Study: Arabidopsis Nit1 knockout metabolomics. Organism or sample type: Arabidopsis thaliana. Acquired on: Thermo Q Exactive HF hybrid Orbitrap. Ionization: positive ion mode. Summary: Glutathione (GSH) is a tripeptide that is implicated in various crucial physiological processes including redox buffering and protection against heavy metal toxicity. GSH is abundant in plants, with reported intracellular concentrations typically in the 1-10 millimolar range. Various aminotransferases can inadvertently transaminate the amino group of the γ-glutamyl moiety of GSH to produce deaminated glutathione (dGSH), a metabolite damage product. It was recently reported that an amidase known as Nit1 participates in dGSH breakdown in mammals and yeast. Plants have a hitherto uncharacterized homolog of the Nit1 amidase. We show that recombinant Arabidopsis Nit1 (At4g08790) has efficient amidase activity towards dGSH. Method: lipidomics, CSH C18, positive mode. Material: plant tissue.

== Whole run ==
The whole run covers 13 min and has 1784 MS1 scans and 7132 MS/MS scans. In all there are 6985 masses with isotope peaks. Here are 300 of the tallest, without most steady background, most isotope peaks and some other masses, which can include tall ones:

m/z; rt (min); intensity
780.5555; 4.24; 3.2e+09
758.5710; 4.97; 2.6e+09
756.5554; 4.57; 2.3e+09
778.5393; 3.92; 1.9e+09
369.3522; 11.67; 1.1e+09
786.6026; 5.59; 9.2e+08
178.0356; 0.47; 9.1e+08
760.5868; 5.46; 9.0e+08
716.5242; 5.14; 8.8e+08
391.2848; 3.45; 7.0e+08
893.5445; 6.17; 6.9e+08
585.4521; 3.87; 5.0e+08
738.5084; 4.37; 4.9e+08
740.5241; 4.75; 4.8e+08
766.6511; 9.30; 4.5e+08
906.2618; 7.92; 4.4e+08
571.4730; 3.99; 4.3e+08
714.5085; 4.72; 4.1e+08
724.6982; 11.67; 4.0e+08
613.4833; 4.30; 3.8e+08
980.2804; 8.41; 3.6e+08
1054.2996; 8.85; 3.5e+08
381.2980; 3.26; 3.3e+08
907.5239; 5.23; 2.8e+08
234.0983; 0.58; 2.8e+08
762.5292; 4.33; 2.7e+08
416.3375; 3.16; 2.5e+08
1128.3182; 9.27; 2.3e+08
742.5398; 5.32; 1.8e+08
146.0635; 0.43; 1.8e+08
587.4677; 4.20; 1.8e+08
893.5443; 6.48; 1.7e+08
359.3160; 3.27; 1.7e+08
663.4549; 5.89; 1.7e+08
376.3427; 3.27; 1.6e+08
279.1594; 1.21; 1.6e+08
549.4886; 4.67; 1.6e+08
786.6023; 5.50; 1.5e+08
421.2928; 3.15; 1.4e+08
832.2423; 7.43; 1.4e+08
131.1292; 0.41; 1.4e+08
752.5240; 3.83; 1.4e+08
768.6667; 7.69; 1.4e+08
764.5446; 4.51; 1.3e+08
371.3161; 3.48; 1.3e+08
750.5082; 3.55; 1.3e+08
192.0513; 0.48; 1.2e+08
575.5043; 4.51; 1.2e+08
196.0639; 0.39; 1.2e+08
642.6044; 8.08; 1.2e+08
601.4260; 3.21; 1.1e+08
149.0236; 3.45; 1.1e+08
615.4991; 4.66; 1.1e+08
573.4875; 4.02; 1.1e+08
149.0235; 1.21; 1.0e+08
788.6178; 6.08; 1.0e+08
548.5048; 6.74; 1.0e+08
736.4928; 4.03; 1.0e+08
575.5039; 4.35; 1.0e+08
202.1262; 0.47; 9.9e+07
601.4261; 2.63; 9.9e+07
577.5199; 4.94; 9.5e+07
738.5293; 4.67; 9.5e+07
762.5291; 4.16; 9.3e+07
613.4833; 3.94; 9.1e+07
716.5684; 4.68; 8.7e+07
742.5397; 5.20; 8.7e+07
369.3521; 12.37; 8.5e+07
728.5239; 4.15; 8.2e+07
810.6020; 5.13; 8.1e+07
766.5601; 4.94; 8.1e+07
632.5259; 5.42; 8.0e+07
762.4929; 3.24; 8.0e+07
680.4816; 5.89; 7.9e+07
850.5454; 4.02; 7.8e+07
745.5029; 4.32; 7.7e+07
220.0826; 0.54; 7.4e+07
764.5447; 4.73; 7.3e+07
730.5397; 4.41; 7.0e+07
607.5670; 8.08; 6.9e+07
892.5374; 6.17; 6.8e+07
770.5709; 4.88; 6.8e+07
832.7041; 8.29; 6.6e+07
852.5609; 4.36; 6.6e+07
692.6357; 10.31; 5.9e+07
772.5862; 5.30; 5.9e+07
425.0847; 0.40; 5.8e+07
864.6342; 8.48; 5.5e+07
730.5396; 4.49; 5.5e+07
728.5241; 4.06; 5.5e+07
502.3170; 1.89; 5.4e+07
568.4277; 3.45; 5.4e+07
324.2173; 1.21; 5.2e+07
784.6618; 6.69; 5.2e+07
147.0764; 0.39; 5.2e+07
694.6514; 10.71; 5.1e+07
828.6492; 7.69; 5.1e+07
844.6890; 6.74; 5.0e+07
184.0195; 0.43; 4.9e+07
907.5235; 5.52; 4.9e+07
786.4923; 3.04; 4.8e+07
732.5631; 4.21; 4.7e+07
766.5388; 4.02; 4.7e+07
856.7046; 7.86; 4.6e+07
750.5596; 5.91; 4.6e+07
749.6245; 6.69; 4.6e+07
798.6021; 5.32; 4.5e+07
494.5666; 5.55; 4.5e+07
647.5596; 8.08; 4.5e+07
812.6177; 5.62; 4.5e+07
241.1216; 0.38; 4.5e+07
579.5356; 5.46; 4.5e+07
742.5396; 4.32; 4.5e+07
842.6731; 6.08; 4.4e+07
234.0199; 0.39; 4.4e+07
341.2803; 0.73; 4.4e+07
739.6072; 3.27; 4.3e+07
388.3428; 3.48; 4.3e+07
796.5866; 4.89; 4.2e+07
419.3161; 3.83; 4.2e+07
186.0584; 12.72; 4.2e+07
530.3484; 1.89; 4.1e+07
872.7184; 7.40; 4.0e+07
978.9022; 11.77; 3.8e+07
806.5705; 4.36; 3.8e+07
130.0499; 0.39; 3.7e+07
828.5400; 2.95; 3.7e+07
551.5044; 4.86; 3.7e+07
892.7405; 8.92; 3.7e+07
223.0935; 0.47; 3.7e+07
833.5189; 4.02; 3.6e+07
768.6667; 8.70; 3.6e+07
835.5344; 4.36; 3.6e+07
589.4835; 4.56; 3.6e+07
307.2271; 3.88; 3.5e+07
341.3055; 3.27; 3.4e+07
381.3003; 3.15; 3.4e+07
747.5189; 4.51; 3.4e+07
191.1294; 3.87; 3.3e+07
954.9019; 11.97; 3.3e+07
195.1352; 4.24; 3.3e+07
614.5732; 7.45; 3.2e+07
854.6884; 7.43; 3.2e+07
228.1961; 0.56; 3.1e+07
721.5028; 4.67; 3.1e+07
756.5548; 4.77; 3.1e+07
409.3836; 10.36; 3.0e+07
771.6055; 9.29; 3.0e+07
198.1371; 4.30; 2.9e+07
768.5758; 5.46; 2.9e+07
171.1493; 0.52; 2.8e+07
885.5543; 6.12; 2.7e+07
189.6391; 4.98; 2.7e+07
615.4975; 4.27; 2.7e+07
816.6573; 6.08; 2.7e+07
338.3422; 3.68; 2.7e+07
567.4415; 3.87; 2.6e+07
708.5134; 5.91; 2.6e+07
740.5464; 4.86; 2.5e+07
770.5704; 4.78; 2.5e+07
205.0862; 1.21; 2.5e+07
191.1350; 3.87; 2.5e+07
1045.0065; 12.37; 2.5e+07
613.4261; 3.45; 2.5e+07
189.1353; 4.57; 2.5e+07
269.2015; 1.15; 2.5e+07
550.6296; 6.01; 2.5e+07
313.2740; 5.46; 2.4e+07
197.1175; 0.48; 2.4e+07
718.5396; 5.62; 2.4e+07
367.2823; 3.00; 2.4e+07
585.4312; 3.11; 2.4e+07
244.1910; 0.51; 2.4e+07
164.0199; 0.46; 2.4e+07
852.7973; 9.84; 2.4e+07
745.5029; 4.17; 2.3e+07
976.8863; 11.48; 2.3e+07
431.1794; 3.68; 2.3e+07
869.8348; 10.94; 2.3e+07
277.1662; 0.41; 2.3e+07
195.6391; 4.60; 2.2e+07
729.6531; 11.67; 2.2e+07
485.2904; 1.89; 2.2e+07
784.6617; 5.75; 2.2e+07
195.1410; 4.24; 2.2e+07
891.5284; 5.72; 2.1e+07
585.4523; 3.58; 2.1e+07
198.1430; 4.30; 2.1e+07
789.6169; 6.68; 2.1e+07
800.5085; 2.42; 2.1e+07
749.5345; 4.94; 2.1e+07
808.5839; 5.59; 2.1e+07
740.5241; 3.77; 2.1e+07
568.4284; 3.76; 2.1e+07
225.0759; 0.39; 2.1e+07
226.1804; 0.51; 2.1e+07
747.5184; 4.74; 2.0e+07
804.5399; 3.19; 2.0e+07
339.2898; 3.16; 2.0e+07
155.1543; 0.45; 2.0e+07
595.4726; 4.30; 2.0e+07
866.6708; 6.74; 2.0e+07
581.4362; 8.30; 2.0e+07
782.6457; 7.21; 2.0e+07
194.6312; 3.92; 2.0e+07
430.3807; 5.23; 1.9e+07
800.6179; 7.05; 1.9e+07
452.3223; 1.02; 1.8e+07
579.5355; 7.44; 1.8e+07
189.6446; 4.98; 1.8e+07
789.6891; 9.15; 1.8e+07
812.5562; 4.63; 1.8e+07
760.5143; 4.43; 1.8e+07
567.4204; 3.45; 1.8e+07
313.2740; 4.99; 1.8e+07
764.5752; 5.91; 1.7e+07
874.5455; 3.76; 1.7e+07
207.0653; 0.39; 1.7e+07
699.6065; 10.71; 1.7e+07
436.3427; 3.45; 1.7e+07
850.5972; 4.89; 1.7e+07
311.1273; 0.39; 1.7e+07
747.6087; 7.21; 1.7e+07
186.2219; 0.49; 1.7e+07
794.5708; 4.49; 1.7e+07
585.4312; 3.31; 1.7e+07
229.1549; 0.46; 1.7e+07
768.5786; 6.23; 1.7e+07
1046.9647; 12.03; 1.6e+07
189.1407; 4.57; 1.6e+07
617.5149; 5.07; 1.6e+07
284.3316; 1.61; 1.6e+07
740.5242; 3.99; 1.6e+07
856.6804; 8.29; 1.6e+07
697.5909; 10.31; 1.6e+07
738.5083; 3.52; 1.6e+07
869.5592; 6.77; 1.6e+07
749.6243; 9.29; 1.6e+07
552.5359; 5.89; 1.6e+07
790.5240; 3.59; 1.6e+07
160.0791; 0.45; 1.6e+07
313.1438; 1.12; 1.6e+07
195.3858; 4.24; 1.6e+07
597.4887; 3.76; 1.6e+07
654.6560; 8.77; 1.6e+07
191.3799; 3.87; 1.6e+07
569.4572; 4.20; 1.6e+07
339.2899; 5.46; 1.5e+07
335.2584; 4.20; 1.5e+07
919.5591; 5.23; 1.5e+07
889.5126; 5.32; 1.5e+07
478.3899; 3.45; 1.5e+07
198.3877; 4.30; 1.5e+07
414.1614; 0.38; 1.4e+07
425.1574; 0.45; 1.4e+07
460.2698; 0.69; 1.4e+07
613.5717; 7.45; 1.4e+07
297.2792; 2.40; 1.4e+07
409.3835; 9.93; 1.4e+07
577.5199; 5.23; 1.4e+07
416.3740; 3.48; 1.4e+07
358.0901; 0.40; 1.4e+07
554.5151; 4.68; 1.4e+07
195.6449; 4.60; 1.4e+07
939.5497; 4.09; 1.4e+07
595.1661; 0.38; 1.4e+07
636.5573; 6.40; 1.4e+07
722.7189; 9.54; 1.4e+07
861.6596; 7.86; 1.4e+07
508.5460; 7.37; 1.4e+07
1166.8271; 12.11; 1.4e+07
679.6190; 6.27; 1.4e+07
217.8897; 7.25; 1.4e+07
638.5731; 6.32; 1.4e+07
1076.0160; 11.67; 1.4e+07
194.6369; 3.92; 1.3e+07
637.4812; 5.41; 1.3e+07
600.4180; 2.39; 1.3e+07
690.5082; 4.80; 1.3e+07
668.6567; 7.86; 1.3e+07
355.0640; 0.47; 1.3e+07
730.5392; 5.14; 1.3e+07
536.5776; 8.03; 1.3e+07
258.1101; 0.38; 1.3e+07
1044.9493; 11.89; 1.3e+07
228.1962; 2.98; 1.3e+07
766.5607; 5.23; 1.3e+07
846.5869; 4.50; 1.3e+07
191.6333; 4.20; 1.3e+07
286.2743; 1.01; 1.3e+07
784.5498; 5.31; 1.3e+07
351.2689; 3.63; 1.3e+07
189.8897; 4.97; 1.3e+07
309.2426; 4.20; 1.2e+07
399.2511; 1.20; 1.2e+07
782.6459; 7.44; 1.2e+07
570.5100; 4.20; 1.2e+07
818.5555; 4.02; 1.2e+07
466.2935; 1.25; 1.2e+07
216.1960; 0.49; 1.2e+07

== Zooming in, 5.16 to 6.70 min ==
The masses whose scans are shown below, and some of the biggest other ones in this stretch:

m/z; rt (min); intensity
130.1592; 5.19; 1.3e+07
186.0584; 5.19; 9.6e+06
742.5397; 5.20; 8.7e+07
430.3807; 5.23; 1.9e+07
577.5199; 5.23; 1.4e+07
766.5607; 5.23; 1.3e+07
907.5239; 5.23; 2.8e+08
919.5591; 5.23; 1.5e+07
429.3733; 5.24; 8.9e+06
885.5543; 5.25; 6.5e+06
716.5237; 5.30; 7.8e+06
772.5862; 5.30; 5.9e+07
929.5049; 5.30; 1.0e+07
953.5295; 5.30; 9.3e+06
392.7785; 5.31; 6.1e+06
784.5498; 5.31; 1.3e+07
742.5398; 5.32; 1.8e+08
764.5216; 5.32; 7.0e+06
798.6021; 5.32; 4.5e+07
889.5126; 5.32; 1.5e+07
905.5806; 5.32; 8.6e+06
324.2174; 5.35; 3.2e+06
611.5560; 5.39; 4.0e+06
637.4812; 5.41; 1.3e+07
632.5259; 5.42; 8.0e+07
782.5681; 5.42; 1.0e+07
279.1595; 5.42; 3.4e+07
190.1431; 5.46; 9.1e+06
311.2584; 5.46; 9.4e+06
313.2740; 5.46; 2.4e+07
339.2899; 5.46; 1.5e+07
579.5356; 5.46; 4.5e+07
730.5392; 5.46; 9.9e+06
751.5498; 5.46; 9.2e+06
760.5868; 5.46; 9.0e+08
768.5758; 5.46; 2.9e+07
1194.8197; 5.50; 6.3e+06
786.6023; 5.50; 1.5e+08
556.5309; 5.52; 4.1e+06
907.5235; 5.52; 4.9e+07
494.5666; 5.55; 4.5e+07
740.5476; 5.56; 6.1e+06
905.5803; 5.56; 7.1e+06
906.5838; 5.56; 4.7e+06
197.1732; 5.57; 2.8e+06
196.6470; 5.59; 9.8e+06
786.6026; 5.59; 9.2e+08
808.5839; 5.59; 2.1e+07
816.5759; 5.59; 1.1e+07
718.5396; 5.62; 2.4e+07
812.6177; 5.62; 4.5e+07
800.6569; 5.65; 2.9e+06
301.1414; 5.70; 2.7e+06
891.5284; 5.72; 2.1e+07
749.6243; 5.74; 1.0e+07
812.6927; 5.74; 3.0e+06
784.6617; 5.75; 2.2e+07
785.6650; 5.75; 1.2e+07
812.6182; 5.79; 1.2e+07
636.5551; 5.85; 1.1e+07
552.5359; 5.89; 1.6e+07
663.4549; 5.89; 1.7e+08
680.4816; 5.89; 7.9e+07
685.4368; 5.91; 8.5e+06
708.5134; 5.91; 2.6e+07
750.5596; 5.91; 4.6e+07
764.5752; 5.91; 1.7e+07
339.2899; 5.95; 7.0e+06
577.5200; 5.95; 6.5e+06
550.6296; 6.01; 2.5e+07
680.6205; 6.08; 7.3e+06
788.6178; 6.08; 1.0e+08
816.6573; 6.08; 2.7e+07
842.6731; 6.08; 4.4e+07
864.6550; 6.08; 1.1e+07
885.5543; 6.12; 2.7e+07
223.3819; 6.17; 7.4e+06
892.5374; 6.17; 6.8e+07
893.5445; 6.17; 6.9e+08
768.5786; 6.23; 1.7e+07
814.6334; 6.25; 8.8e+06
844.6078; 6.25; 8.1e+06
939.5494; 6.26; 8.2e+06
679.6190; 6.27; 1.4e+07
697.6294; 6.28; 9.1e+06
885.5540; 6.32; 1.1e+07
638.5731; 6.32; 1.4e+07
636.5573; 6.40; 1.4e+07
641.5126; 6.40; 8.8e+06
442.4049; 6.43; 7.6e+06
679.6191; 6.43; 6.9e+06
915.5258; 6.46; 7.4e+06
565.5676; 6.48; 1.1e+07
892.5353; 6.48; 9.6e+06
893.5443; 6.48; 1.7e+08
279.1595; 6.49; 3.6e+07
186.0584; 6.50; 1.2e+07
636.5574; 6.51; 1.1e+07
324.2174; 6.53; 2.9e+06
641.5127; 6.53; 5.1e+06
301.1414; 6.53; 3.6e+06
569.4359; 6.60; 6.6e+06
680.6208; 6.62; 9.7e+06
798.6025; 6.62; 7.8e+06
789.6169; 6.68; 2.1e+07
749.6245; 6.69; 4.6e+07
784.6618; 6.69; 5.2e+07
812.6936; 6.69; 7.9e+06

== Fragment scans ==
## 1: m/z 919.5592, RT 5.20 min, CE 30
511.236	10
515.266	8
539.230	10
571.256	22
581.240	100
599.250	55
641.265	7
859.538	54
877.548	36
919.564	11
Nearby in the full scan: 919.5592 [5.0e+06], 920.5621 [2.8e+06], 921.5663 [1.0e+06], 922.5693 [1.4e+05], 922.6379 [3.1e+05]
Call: Best ion formula, uncertain: C55H75N4O8+.
Fragment ions: 919.564 precursor | 877.548 C53H73N4O7+ (loss of C2H2O) | 859.538 C53H71N4O6+ (loss of C2H4O2) | 599.250 C33H35N4O7+ | 581.240 C33H33N4O6+ | 571.256 C32H35N4O6+ | 539.230 C31H31N4O5+

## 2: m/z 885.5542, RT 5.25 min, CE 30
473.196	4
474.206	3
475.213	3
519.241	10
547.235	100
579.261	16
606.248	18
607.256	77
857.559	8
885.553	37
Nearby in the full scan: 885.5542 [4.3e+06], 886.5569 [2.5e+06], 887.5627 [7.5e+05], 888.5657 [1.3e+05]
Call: Tentatively Pheophytin-b, C=Cc1c(C)c2cc3nc(c4c5[nH]c(cc6nc(cc1[nH]2)C(C=O)=C6CC)c(C)c5C(=O)C4C(=O)OC)C(CCC(=O)OCC=C(C)CCCC(C)CCCC(C)CCCC(C)C)C3C or a related isomer (C55H72N4O6, [M+H]+). Class: Tetrapyrroles and derivatives.
Fragment ions: 885.553 precursor | 857.559 C54H73N4O5+ (loss of CO) | 607.256 C35H35N4O6+ | 606.248 C35H34N4O6+• | 579.261 C34H35N4O5+ | 547.235 C33H31N4O4+ | 519.241 C32H31N4O3+

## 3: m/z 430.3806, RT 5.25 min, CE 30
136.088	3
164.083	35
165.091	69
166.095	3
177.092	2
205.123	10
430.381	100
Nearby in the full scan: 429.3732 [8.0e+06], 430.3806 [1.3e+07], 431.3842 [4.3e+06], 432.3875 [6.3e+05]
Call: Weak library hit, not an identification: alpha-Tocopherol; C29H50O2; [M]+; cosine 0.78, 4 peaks. No confident formula. Fragments with one fitting formula: 165.091 C10H13O2+.

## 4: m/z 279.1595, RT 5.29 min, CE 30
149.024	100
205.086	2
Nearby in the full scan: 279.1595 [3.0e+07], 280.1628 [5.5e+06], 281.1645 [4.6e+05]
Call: Tentatively Dibutyl phthalate, CCCCOC(=O)c1ccccc1C(=O)OCCCC or a related isomer (C16H22O4, [M+H]+). Class: Benzene and substituted derivatives.
Structure candidates for C16H22O4 [M+H]+, most likely first: Dibutyl phthalate, CCCCOC(=O)c1ccccc1C(=O)OCCCC (0.48) | Diisobutyl phthalate, CC(C)COC(=O)c1ccccc1C(=O)OCC(C)C (0.07) | Octyl hydrogen phthalate, CCCCCCCCOC(=O)c1ccccc1C(=O)O (0.06) | Butyl isobutyl phthalate, CCCCOC(=O)c1ccccc1C(=O)OCC(C)C (0.03) | none of these (0.36)
Fragment ions: 149.024 C8H5O3+

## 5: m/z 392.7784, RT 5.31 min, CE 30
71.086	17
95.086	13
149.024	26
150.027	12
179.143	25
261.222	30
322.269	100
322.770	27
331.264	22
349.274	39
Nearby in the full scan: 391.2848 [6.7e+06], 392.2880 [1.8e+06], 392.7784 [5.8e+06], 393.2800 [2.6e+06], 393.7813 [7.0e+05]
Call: Reads as multiply charged ion. Another ion of the same compound would help confirm this.

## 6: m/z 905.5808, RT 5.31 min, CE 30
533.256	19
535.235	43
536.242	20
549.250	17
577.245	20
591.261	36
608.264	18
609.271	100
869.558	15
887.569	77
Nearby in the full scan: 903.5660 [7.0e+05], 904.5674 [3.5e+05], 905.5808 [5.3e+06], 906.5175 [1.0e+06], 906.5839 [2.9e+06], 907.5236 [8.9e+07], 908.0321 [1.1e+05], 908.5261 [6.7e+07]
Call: Best ion formula, uncertain: C55H77N4O7+.
Fragment ions: 887.569 C55H75N4O6+ (loss of H2O) | 869.558 C55H73N4O5+ (loss of 2 H2O) | 609.271 C35H37N4O6+ | 591.261 C35H35N4O5+ | 577.245 C34H33N4O5+ | 549.250 C33H33N4O4+ | 535.235 C32H31N4O4+ | 533.256 C33H33N4O3+

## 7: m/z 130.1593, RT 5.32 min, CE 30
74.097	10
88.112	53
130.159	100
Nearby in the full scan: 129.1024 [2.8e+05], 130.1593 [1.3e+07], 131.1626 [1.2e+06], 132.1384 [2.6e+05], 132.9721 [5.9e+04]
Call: The ion is C8H20N+. Class: Organonitrogen compounds.
Fragment ions: 130.159 precursor | 88.112 C5H14N+ (loss of C3H6) | 74.097 C4H12N+ (loss of C4H8)

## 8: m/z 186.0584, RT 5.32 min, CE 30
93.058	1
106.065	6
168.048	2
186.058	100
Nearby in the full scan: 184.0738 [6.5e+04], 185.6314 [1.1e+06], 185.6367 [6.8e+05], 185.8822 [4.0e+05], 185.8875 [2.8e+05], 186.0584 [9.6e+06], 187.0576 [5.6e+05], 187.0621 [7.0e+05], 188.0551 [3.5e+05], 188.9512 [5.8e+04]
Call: Best ion formula, uncertain: C8H12NO2S+. The call may need more than this one scan.
Fragment ions: 186.058 precursor | 168.048 C8H10NOS+ (loss of H2O) | 106.065 C7H8N+ (loss of CH4O2S) | 93.058 C6H7N+•

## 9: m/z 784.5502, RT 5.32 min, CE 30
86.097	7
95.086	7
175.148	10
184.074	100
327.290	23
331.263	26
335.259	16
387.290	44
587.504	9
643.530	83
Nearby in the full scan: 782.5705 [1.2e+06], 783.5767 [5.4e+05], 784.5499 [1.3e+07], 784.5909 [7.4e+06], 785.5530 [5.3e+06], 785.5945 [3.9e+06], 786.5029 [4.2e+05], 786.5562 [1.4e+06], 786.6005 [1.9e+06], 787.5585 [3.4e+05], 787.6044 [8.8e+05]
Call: Best ion formula, uncertain: C43H79NO9P+.
Fragment ions: 643.530 C41H71O5+ | 587.504 C38H67O4+ | 387.290 C25H39O3+ | 335.259 C21H35O3+ | 331.263 C22H35O2+ | 327.290 C20H39O3+ | 184.074 C5H15NO4P+ | 175.148 C13H19+ | 95.086 C7H11+ | 86.097 C5H12N+

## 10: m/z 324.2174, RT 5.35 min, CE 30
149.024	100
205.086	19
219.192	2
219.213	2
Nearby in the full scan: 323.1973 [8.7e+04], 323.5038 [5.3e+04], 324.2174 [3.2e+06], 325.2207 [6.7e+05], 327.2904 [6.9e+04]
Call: C18H30NO4+; most likely C18H26O4 as [M+NH4]+. No structure assigned.
Structure candidates for C18H26O4 [M+NH4]+, most likely first: 1-O-butyl 2-O-hexyl benzene-1,2-dicarboxylate, CCCCCCOC(=O)c1ccccc1C(=O)OCCCC (0.13) | none of these (0.87)
Fragment ions: 149.024 C8H5O3+

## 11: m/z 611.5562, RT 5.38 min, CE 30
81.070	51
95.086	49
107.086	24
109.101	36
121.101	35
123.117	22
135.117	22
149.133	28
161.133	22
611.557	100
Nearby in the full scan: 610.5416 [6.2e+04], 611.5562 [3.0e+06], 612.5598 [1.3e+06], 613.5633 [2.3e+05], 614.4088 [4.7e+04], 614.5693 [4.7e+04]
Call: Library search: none. Ranked ion formulas (unconfirmed): C45H71+ 0.86. Assuming C45H71+: assigned product ions: 161.133 C12H17+, 149.133 C11H17+, 135.117 C10H15+, 123.117 C9H15+, 121.101 C9H13+, 109.101 C8H13+, 107.086 C8H11+, 95.086 C7H11+, 81.070 C6H9+.

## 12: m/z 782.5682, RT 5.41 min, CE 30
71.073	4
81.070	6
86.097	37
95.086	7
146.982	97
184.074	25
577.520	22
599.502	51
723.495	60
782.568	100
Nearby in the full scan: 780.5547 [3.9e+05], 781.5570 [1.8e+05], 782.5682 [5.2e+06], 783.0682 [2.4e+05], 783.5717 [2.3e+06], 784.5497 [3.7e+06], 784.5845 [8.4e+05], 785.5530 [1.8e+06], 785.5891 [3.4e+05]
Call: Likely the lipid PC 34:1 (C42H82NO8P, [M+Na]+).
Fragment ions: 782.568 precursor | 723.495 C39H73NaO8P+ (loss of C3H9N) | 599.502 C37H68NaO4+ | 577.520 C37H69O4+ | 146.982 C2H5NaO4P+ | 95.086 C7H11+ | 86.097 C5H12N+ | 81.070 C6H9+

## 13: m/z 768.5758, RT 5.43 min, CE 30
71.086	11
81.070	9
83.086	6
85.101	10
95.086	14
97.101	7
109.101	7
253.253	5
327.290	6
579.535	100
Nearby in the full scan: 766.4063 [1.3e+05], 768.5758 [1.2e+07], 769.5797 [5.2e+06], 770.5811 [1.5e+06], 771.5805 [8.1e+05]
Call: PG 34:0, C40H79O10P, [M+NH4]+; phosphatidylglycerol (or its isomer BMP) by its class-specific fragments. Only the total of carbons and double bonds is known.
Fragment ions: 579.535 C37H71O4+ | 327.290 C20H39O3+ | 253.253 C17H33O+ | 109.101 C8H13+ | 97.101 C7H13+ | 95.086 C7H11+ | 85.101 C6H13+ | 83.086 C6H11+ | 81.070 C6H9+ | 71.086 C5H11+

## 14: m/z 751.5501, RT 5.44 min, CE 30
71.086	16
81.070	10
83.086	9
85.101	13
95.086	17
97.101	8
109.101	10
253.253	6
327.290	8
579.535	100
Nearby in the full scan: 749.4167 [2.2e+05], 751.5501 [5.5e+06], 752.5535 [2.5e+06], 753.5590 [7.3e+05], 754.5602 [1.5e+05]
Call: Comes out with scan 13, and the two masses fit one molecule, C40H79O10P, as [M+NH4]+ there and [M+H]+ here. The ion is then C40H80O10P+.
Fragment ions: 579.535 C37H71O4+ | 327.290 C20H39O3+ | 253.253 C17H33O+ | 109.101 C8H13+ | 97.101 C7H13+ | 95.086 C7H11+ | 85.101 C6H13+ | 83.086 C6H11+ | 81.070 C6H9+ | 71.086 C5H11+

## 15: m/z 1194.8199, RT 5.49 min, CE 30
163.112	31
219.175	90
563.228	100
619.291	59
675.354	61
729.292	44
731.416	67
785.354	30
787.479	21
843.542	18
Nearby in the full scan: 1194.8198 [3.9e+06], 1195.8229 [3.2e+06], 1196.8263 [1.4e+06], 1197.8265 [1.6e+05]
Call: Best ion formula, uncertain: C73H112NO12+.
Fragment ions: 843.542 C52H75O9+ | 787.479 C48H67O9+ | 785.354 C45H53O12+ | 731.416 C44H59O9+ | 729.292 C41H45O12+ | 675.354 C40H51O9+ | 219.175 C15H23O+ | 163.112 C11H15O+

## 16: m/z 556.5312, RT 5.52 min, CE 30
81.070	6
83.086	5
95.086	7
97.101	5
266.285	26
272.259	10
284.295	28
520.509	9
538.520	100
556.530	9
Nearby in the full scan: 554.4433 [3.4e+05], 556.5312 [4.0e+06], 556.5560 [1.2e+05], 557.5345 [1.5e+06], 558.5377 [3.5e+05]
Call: Likely the lipid Cer 34:0;O3 (C34H69NO4, [M+H]+).
Fragment ions: 556.530 precursor | 538.520 C34H68NO3+ (loss of H2O) | 520.509 C34H66NO2+ (loss of 2 H2O) | 284.295 C18H38NO+ | 272.259 C16H34NO2+ | 266.285 C18H36N+ | 97.101 C7H13+ | 95.086 C7H11+ | 83.086 C6H11+ | 81.070 C6H9+

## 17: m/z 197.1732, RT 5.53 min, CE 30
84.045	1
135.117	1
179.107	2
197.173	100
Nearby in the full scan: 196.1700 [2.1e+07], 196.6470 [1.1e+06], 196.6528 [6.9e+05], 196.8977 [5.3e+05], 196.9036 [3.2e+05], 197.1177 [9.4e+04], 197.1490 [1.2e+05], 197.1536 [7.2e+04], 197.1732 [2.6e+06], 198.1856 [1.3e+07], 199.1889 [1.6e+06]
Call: The ion is C12H22NO+. The selected precursor is its M+1 isotope peak.

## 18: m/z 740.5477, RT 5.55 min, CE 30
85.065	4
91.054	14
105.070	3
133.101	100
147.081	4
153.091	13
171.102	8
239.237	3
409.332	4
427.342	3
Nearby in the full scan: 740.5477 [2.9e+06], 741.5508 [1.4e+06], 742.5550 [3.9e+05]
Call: Best ion formula, uncertain: C45H74NO7+.
Structure candidates for C45H70O7 [M+NH4]+, most likely first: CCCCCCCCCCCCCCCC(=O)OCC(O)C1OC(c2ccc(CCC)cc2)OC2C(CCC)OC(c3ccc(CCC)cc3)OC12 (in silico) (0.12) | CCCCCCCCCCCCCCCC(=O)OC(CO)C1OC(c2ccc(CCC)cc2)OC2C(CCC)OC(c3ccc(CCC)cc3)OC12 (in silico) (0.03) | none of these (0.85)
Fragment ions: 171.102 C9H15O3+ | 153.091 C9H13O2+ | 133.101 C10H13+ | 91.054 C7H7+ | 85.065 C5H9O+

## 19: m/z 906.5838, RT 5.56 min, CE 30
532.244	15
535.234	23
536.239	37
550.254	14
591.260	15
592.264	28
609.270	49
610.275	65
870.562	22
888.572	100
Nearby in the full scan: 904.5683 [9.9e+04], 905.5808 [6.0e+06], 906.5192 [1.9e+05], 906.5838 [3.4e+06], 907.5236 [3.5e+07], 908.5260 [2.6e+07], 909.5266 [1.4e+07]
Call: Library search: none. No confident formula. Neutral losses: H2O to 888.572, 2 H2O to 870.562.

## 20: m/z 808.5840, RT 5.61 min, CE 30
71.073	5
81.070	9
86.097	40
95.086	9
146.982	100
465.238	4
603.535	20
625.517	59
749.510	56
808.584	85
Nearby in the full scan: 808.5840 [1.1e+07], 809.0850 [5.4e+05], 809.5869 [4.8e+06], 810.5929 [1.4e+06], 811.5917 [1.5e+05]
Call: C44H84NNaO8P+; most likely C44H84NO8P as [M+Na]+. No structure assigned.
Fragment ions: 808.584 precursor | 749.510 C41H75NaO8P+ (loss of C3H9N) | 603.535 C39H71O4+ | 465.238 C23H39NaO6P+ | 146.982 C2H5NaO4P+ | 95.086 C7H11+ | 86.097 C5H12N+ | 81.070 C6H9+

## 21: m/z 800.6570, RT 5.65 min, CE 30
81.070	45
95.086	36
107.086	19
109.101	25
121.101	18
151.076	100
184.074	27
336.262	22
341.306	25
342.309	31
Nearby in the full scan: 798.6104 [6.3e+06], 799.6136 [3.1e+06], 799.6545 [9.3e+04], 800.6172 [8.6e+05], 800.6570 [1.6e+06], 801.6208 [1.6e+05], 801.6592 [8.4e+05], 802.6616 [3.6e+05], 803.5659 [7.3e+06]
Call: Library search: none. No confident formula. Fragments with one fitting formula: 151.076 C9H11O2+, 121.101 C9H13+, 109.101 C8H13+, 107.086 C8H11+, 95.086 C7H11+, 81.070 C6H9+.

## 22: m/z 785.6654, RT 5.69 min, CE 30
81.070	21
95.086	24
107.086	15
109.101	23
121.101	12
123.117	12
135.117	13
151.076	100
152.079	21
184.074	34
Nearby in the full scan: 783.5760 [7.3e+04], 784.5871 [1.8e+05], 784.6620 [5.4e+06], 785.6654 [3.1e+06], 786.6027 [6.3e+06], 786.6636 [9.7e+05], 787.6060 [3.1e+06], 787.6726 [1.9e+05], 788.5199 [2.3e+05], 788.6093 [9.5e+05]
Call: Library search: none. No confident formula. Fragments with one fitting formula: 151.076 C9H11O2+, 135.117 C10H15+, 123.117 C9H15+, 121.101 C9H13+, 109.101 C8H13+, 107.086 C8H11+, 95.086 C7H11+, 81.070 C6H9+.

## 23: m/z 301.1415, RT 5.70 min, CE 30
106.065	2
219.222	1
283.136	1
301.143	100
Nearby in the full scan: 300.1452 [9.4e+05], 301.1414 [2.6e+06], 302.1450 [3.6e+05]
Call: The ion is C16H22NaO4+. Another ion of the same compound would help confirm this.

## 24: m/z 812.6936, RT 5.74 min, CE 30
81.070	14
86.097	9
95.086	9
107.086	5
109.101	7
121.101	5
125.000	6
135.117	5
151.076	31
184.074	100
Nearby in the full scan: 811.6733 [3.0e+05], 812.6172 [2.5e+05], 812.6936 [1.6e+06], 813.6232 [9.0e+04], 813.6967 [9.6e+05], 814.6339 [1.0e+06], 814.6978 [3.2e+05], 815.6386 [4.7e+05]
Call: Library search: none. No confident formula. Fragments with one fitting formula: 151.076 C9H11O2+, 135.117 C10H15+, 109.101 C8H13+, 107.086 C8H11+, 95.086 C7H11+, 86.097 C5H12N+, 81.070 C6H9+.

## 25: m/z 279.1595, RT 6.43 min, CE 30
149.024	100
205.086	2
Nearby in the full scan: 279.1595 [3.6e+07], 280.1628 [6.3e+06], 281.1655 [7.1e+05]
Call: Tentatively Dibutyl phthalate, CCCCOC(=O)c1ccccc1C(=O)OCCCC or a related isomer (C16H22O4, [M+H]+). Class: Benzene and substituted derivatives.
Structure candidates for C16H22O4 [M+H]+, most likely first: Dibutyl phthalate, CCCCOC(=O)c1ccccc1C(=O)OCCCC (0.48) | Diisobutyl phthalate, CC(C)COC(=O)c1ccccc1C(=O)OCC(C)C (0.07) | Octyl hydrogen phthalate, CCCCCCCCOC(=O)c1ccccc1C(=O)O (0.05) | Butyl isobutyl phthalate, CCCCOC(=O)c1ccccc1C(=O)OCC(C)C (0.03) | none of these (0.37)
Fragment ions: 149.024 C8H5O3+

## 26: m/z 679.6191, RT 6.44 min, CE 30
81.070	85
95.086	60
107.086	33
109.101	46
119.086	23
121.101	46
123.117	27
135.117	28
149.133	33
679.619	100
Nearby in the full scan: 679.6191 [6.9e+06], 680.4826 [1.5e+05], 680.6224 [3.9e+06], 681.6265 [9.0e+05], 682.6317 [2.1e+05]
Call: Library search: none. Ranked ion formulas (unconfirmed): C50H79+ 0.79. If right, neutral C50H78, [M+H]+. Assuming C50H79+: assigned product ions: 149.133 C11H17+, 135.117 C10H15+, 123.117 C9H15+, 121.101 C9H13+, 119.086 C9H11+, 109.101 C8H13+, 107.086 C8H11+, 95.086 C7H11+, 81.070 C6H9+.

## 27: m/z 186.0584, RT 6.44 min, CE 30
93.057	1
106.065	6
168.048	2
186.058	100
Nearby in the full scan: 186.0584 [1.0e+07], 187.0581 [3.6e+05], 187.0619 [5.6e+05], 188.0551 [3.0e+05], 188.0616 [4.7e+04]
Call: Best ion formula, uncertain: C8H12NO2S+. The call may need more than this one scan.
Fragment ions: 186.058 precursor | 168.048 C8H10NOS+ (loss of H2O) | 106.065 C7H8N+ (loss of CH4O2S) | 93.057 C6H7N+•

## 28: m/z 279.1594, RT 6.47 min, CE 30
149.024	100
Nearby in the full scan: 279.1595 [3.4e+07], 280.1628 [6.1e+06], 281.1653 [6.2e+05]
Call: Tentatively Dibutyl phthalate, CCCCOC(=O)c1ccccc1C(=O)OCCCC or a related isomer (C16H22O4, [M+H]+).
Structure candidates for C16H22O4 [M+H]+, most likely first: Dibutyl phthalate, CCCCOC(=O)c1ccccc1C(=O)OCCCC (0.47) | Diisobutyl phthalate, CC(C)COC(=O)c1ccccc1C(=O)OCC(C)C (0.06) | Octyl hydrogen phthalate, CCCCCCCCOC(=O)c1ccccc1C(=O)O (0.05) | none of these (0.42)
Fragment ions: 149.024 C8H5O3+

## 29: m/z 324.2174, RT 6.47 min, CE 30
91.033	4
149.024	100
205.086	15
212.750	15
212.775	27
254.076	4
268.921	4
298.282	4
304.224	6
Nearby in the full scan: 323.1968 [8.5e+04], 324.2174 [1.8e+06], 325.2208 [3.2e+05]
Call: Best ion formula, uncertain: C18H30NO4+. Class: Benzene and substituted derivatives.
Fragment ions: 149.024 C8H5O3+

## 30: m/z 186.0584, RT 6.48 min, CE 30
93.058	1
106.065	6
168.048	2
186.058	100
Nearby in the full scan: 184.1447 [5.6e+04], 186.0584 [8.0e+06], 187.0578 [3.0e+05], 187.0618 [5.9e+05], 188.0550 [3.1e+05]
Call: Best ion formula, uncertain: C8H12NO2S+. The call may need more than this one scan.
Fragment ions: 186.058 precursor | 168.048 C8H10NOS+ (loss of H2O) | 106.065 C7H8N+ (loss of CH4O2S) | 93.058 C6H7N+•

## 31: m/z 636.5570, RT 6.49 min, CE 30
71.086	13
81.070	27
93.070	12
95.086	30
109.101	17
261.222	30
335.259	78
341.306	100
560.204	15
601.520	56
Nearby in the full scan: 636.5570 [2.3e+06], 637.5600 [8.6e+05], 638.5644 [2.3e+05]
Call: DG 18:0_18:3, C39H70O5, [M+NH4]+; diacylglycerol by its class-specific fragments.
Fragment ions: 601.520 C39H69O4+ (loss of H2O + NH3) | 341.306 C21H41O3+ | 335.259 C21H35O3+ | 261.222 C18H29O+ | 109.101 C8H13+ | 95.086 C7H11+ | 93.070 C7H9+ | 81.070 C6H9+ | 71.086 C5H11+

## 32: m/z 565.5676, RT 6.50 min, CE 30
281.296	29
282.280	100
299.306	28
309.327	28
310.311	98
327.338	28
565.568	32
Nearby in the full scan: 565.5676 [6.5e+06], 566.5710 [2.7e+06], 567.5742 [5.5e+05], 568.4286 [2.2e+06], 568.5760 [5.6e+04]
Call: [M+H]+ of C36H72N2O2; probably N-[2-(hexadecanoylamino)ethyl]octadecanamide, CCCCCCCCCCCCCCCCCC(=O)NCCNC(=O)CCCCCCCCCCCCCCC or a near isomer. Class: Fatty Acyls.
Fragment ions: 565.568 precursor | 327.338 C20H43N2O+ | 310.311 C20H40NO+ | 309.327 C20H41N2+ | 299.306 C18H39N2O+ | 282.280 C18H36NO+ | 281.296 C18H37N2+

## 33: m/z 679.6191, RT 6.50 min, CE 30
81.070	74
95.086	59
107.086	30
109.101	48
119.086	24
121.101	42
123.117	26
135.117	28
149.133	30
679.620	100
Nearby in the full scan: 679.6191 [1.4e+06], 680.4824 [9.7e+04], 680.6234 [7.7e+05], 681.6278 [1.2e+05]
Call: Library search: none. Ranked ion formulas (unconfirmed): C50H79+ 0.80. If right, neutral C50H78, [M+H]+. Assuming C50H79+: fragment formulas: 149.133 C11H17+, 135.117 C10H15+, 123.117 C9H15+, 121.101 C9H13+, 119.086 C9H11+, 109.101 C8H13+, 107.086 C8H11+, 95.086 C7H11+, 81.070 C6H9+.

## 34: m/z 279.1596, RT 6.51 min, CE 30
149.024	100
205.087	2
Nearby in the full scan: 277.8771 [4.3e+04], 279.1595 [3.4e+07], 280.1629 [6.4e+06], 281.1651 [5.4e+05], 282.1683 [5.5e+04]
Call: Tentatively Dibutyl phthalate, CCCCOC(=O)c1ccccc1C(=O)OCCCC or a related isomer (C16H22O4, [M+H]+).
Structure candidates for C16H22O4 [M+H]+, most likely first: Dibutyl phthalate, CCCCOC(=O)c1ccccc1C(=O)OCCCC (0.47) | Diisobutyl phthalate, CC(C)COC(=O)c1ccccc1C(=O)OCC(C)C (0.07) | Octyl hydrogen phthalate, CCCCCCCCOC(=O)c1ccccc1C(=O)O (0.05) | none of these (0.41)
Fragment ions: 149.024 C8H5O3+

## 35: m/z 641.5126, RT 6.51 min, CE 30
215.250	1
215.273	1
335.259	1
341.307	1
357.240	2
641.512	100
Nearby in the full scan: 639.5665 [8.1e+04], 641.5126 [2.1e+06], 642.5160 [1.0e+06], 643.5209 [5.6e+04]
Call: Comes out with scan 31, and together they fit one molecule, C39H70O5, as [M+NH4]+ there and [M+Na]+ here. So this ion is probably C39H70NaO5+.
Fragment ions: 641.512 precursor | 357.240 C21H34NaO3+ | 335.259 C21H35O3+

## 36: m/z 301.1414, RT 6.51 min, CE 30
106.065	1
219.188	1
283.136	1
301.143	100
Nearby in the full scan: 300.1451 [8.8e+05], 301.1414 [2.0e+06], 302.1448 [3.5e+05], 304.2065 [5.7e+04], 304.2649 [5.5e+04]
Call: The ion is C16H22NaO4+. Another ion of the same compound would help confirm this.

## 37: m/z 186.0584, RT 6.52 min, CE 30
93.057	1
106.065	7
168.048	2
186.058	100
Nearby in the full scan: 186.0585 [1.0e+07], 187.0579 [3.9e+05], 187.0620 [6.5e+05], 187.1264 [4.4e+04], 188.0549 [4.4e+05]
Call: Best ion formula, uncertain: C8H12NO2S+. The call may need more than this one scan.
Fragment ions: 186.058 precursor | 168.048 C8H10NOS+ (loss of H2O) | 106.065 C7H8N+ (loss of CH4O2S) | 93.057 C6H7N+•

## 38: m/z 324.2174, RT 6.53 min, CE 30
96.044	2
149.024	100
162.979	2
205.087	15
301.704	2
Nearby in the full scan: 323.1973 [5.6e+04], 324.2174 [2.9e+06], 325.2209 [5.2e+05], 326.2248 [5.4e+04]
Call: Tentatively Dipentyl phthalate, CCCCCOC(=O)c1ccccc1C(=O)OCCCCC or a related isomer (C18H26O4, [M+NH4]+). Class: Benzene and substituted derivatives.
Structure candidates for C18H26O4 [M+NH4]+, most likely first: Dipentyl phthalate, CCCCCOC(=O)c1ccccc1C(=O)OCCCCC (0.10) | none of these (0.90)
Fragment ions: 149.024 C8H5O3+

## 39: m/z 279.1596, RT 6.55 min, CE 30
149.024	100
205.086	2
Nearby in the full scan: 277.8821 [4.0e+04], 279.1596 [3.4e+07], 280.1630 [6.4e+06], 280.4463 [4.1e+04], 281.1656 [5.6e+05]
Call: Tentatively Dibutyl phthalate, CCCCOC(=O)c1ccccc1C(=O)OCCCC or a related isomer (C16H22O4, [M+H]+). Class: Benzene and substituted derivatives.
Structure candidates for C16H22O4 [M+H]+, most likely first: Dibutyl phthalate, CCCCOC(=O)c1ccccc1C(=O)OCCCC (0.48) | Diisobutyl phthalate, CC(C)COC(=O)c1ccccc1C(=O)OCC(C)C (0.06) | Octyl hydrogen phthalate, CCCCCCCCOC(=O)c1ccccc1C(=O)O (0.05) | none of these (0.41)
Fragment ions: 149.024 C8H5O3+

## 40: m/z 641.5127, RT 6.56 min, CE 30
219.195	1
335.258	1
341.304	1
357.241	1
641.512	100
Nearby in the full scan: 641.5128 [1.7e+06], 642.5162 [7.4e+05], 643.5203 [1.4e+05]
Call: Comes out with scan 31, and together they fit one molecule, C39H70O5, as [M+NH4]+ there and [M+Na]+ here. The ion is then C39H70NaO5+.
Fragment ions: 641.512 precursor | 357.241 C21H34NaO3+ | 335.258 C21H35O3+

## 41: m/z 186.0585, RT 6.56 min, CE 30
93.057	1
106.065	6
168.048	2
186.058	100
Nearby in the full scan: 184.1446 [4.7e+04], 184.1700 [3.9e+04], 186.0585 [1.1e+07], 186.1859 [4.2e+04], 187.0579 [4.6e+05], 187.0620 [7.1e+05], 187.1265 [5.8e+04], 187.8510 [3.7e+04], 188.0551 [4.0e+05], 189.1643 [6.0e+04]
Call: Best ion formula, uncertain: C8H12NO2S+. The call may need more than this one scan.
Fragment ions: 186.058 precursor | 168.048 C8H10NOS+ (loss of H2O) | 106.065 C7H8N+ (loss of CH4O2S) | 93.057 C6H7N+•

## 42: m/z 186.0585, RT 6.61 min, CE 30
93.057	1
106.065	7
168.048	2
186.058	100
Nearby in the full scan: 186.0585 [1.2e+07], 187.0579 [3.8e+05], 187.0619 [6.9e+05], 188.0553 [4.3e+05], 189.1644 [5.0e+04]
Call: Best ion formula, uncertain: C8H12NO2S+. The call may need more than this one scan.
Fragment ions: 186.058 precursor | 168.048 C8H10NOS+ (loss of H2O) | 106.065 C7H8N+ (loss of CH4O2S) | 93.057 C6H7N+•

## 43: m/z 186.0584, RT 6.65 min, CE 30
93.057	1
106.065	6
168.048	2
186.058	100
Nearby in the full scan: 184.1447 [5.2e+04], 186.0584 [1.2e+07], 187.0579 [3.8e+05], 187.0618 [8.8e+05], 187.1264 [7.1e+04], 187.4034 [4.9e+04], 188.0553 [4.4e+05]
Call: Best ion formula, uncertain: C8H12NO2S+. The call may need more than this one scan.
Fragment ions: 186.058 precursor | 168.048 C8H10NOS+ (loss of H2O) | 106.065 C7H8N+ (loss of CH4O2S) | 93.057 C6H7N+•

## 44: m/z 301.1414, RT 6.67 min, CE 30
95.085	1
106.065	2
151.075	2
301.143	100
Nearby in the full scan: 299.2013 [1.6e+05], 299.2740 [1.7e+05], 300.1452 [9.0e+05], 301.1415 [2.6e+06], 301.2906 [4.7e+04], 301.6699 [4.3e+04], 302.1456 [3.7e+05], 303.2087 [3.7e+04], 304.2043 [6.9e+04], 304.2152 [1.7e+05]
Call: The ion is C16H22NaO4+. Class: Benzene and substituted derivatives. Another ion of the same compound would help confirm this.
Fragment ions: 301.143 precursor | 151.075 C9H11O2+ | 95.085 C7H11+

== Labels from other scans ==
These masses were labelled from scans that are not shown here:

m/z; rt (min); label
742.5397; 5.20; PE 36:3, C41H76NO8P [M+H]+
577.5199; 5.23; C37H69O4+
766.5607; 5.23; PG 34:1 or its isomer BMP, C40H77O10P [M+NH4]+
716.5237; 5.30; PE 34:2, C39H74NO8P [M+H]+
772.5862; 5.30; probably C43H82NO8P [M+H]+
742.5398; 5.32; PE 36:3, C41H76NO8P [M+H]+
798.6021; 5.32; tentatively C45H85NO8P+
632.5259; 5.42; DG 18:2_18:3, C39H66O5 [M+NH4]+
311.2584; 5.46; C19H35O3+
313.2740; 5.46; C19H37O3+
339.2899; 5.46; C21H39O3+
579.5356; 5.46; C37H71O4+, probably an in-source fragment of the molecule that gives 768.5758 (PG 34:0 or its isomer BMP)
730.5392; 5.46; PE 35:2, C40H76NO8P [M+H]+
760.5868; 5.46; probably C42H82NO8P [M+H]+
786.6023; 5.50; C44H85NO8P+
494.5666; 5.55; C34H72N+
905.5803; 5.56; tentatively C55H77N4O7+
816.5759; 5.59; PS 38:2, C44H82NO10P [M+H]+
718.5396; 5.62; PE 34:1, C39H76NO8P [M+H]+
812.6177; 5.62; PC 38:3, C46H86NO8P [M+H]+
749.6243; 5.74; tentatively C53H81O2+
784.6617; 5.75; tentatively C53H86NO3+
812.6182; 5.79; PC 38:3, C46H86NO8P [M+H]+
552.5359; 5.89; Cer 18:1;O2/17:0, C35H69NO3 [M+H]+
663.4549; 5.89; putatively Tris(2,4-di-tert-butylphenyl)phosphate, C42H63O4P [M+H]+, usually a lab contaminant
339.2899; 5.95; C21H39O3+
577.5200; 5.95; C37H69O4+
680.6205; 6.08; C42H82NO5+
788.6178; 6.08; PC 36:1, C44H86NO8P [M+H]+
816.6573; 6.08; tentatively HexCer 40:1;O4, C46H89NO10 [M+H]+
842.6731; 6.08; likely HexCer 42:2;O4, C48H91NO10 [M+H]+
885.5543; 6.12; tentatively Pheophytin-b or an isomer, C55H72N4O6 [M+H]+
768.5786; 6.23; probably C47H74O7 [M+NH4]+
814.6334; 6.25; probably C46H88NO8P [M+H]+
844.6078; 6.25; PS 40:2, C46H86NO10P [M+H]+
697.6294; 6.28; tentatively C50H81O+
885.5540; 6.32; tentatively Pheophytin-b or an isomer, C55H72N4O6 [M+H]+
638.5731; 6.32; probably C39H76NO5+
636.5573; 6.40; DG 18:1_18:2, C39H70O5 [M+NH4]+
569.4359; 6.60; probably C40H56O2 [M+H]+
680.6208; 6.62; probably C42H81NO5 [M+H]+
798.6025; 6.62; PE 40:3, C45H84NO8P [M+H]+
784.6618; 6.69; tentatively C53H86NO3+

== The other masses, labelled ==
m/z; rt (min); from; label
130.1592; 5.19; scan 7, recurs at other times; C8H20N+ (perhaps background, or a peak's tail)
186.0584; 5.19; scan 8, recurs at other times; tentatively C8H12NO2S+ (perhaps background, or a peak's tail)
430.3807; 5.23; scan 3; not assigned
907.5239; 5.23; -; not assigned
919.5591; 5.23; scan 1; tentatively C55H75N4O8+
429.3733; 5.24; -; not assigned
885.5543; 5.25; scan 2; tentatively Pheophytin-b or an isomer, C55H72N4O6 [M+H]+
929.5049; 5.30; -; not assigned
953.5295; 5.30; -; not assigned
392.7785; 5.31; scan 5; probably a multiply charged ion
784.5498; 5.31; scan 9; tentatively C43H79NO9P+
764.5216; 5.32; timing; probably [M+Na]+ of the molecule that gives 742.5398 (PE 36:3)
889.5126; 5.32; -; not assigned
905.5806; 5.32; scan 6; tentatively C55H77N4O7+
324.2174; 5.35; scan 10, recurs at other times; probably C18H26O4 [M+NH4]+ (perhaps background, or a peak's tail)
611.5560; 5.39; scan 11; not assigned
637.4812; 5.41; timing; probably [M+Na]+ of the molecule that gives 632.5259 (DG 18:2_18:3)
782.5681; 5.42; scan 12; likely PC 34:1, C42H82NO8P [M+Na]+
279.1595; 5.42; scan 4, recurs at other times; tentatively Dibutyl phthalate or an isomer, C16H22O4 [M+H]+, usually a lab contaminant (perhaps background, or a peak's tail)
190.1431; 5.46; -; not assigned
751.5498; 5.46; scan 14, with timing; probably [M+H]+ of the molecule that gives 768.5758 (PG 34:0 or its isomer BMP)
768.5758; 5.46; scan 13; PG 34:0 or its isomer BMP, C40H79O10P [M+NH4]+
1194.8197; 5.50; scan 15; tentatively C73H112NO12+
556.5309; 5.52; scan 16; likely Cer 34:0;O3, C34H69NO4 [M+H]+
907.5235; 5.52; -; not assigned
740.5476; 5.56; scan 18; tentatively C45H74NO7+
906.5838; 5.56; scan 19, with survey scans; probably an isotope peak of 905.5803
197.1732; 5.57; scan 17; perhaps an isotope peak of C12H22NO+
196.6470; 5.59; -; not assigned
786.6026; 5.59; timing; probably [M+H]+ of the molecule that gives 808.5839 (C44H84NO8P)
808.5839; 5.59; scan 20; probably C44H84NO8P [M+Na]+
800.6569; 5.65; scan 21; not assigned
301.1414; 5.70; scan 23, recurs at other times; probably C16H22NaO4+ (perhaps background, or a peak's tail)
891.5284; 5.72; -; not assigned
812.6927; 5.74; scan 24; not assigned
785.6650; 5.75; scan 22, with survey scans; probably an isotope peak of 784.6617
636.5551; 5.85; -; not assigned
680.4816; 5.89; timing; probably [M+NH4]+ of the molecule that gives 663.4549 (putatively Tris(2,4-di-tert-butylphenyl)phosphate), usually a lab contaminant
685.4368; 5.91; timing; probably [M+Na]+ of the molecule that gives 663.4549 (putatively Tris(2,4-di-tert-butylphenyl)phosphate), usually a lab contaminant
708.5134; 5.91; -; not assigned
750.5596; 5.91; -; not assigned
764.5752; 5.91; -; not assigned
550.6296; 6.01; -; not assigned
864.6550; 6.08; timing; probably [M+Na]+ of the molecule that gives 842.6731 (likely HexCer 42:2;O4)
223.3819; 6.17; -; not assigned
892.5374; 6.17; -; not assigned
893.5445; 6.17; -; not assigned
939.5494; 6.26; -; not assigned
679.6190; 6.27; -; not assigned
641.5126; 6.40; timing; probably [M+Na]+ of the molecule that gives 636.5573 (DG 18:1_18:2)
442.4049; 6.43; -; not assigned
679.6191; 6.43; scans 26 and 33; not assigned
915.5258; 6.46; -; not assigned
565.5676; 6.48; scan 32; likely N-[2-(hexadecanoylamino)ethyl]octadecanamide or an isomer, C36H72N2O2 [M+H]+, usually a lab contaminant
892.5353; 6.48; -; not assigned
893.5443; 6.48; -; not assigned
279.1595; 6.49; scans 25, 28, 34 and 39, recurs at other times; tentatively Dibutyl phthalate or an isomer, C16H22O4 [M+H]+, usually a lab contaminant (perhaps background, or a peak's tail)
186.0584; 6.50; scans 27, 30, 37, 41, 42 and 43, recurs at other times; tentatively C8H12NO2S+ (perhaps background, or a peak's tail)
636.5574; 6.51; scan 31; DG 18:0_18:3, C39H70O5 [M+NH4]+
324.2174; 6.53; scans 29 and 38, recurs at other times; tentatively Dipentyl phthalate or an isomer, C18H26O4 [M+NH4]+, usually a lab contaminant (perhaps background, or a peak's tail)
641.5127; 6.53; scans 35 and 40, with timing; probably [M+Na]+ of the molecule that gives 636.5574 (DG 18:0_18:3)
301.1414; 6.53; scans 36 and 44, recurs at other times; probably C16H22NaO4+ (perhaps background, or a peak's tail)
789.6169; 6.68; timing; probably [M+Na]+ of the molecule that gives 784.6618 (tentatively C53H82O3)
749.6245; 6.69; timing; probably [M+H-H2O]+ of the molecule that gives 784.6618 (tentatively C53H82O3)
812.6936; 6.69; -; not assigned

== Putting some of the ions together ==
- At 5.32 min, 2 masses probably come from one molecule, PE 36:3 (C41H76NO8P): 742.5398 [M+H]+ and 764.5216 [M+Na]+.
- At 5.42 min, 2 masses probably come from one molecule, DG 18:2_18:3 (C39H66O5): 632.5259 [M+NH4]+ and 637.4812 [M+Na]+.
- At 5.46 min, 3 masses probably come from one molecule, PG 34:0 or its isomer BMP (C40H79O10P): 768.5758 [M+NH4]+, 751.5498 [M+H]+ and 579.5356 fragment.
- At 5.59 min, 2 masses probably come from one molecule, C44H84NO8P: 808.5839 [M+Na]+ and 786.6026 [M+H]+.
- At 5.89 min, 3 masses probably come from one molecule, putatively Tris(2,4-di-tert-butylphenyl)phosphate (C42H63O4P), usually a lab contaminant: 663.4549 [M+H]+, 685.4368 [M+Na]+ and 680.4816 [M+NH4]+.
- At 6.08 min, 2 masses probably come from one molecule, likely HexCer 42:2;O4 (C48H91NO10): 842.6731 [M+H]+ and 864.6550 [M+Na]+.
- At 6.40 min, 2 masses probably come from one molecule, DG 18:1_18:2 (C39H70O5): 636.5573 [M+NH4]+ and 641.5126 [M+Na]+.
- At 6.51 min, 2 masses probably come from one molecule, DG 18:0_18:3 (C39H70O5): 636.5574 [M+NH4]+ and 641.5127 [M+Na]+.
- At 6.69 min, 3 masses probably come from one molecule, C53H82O3: 784.6618 [M+NH4]+, 789.6169 [M+Na]+ and 749.6245 [M+H-H2O]+.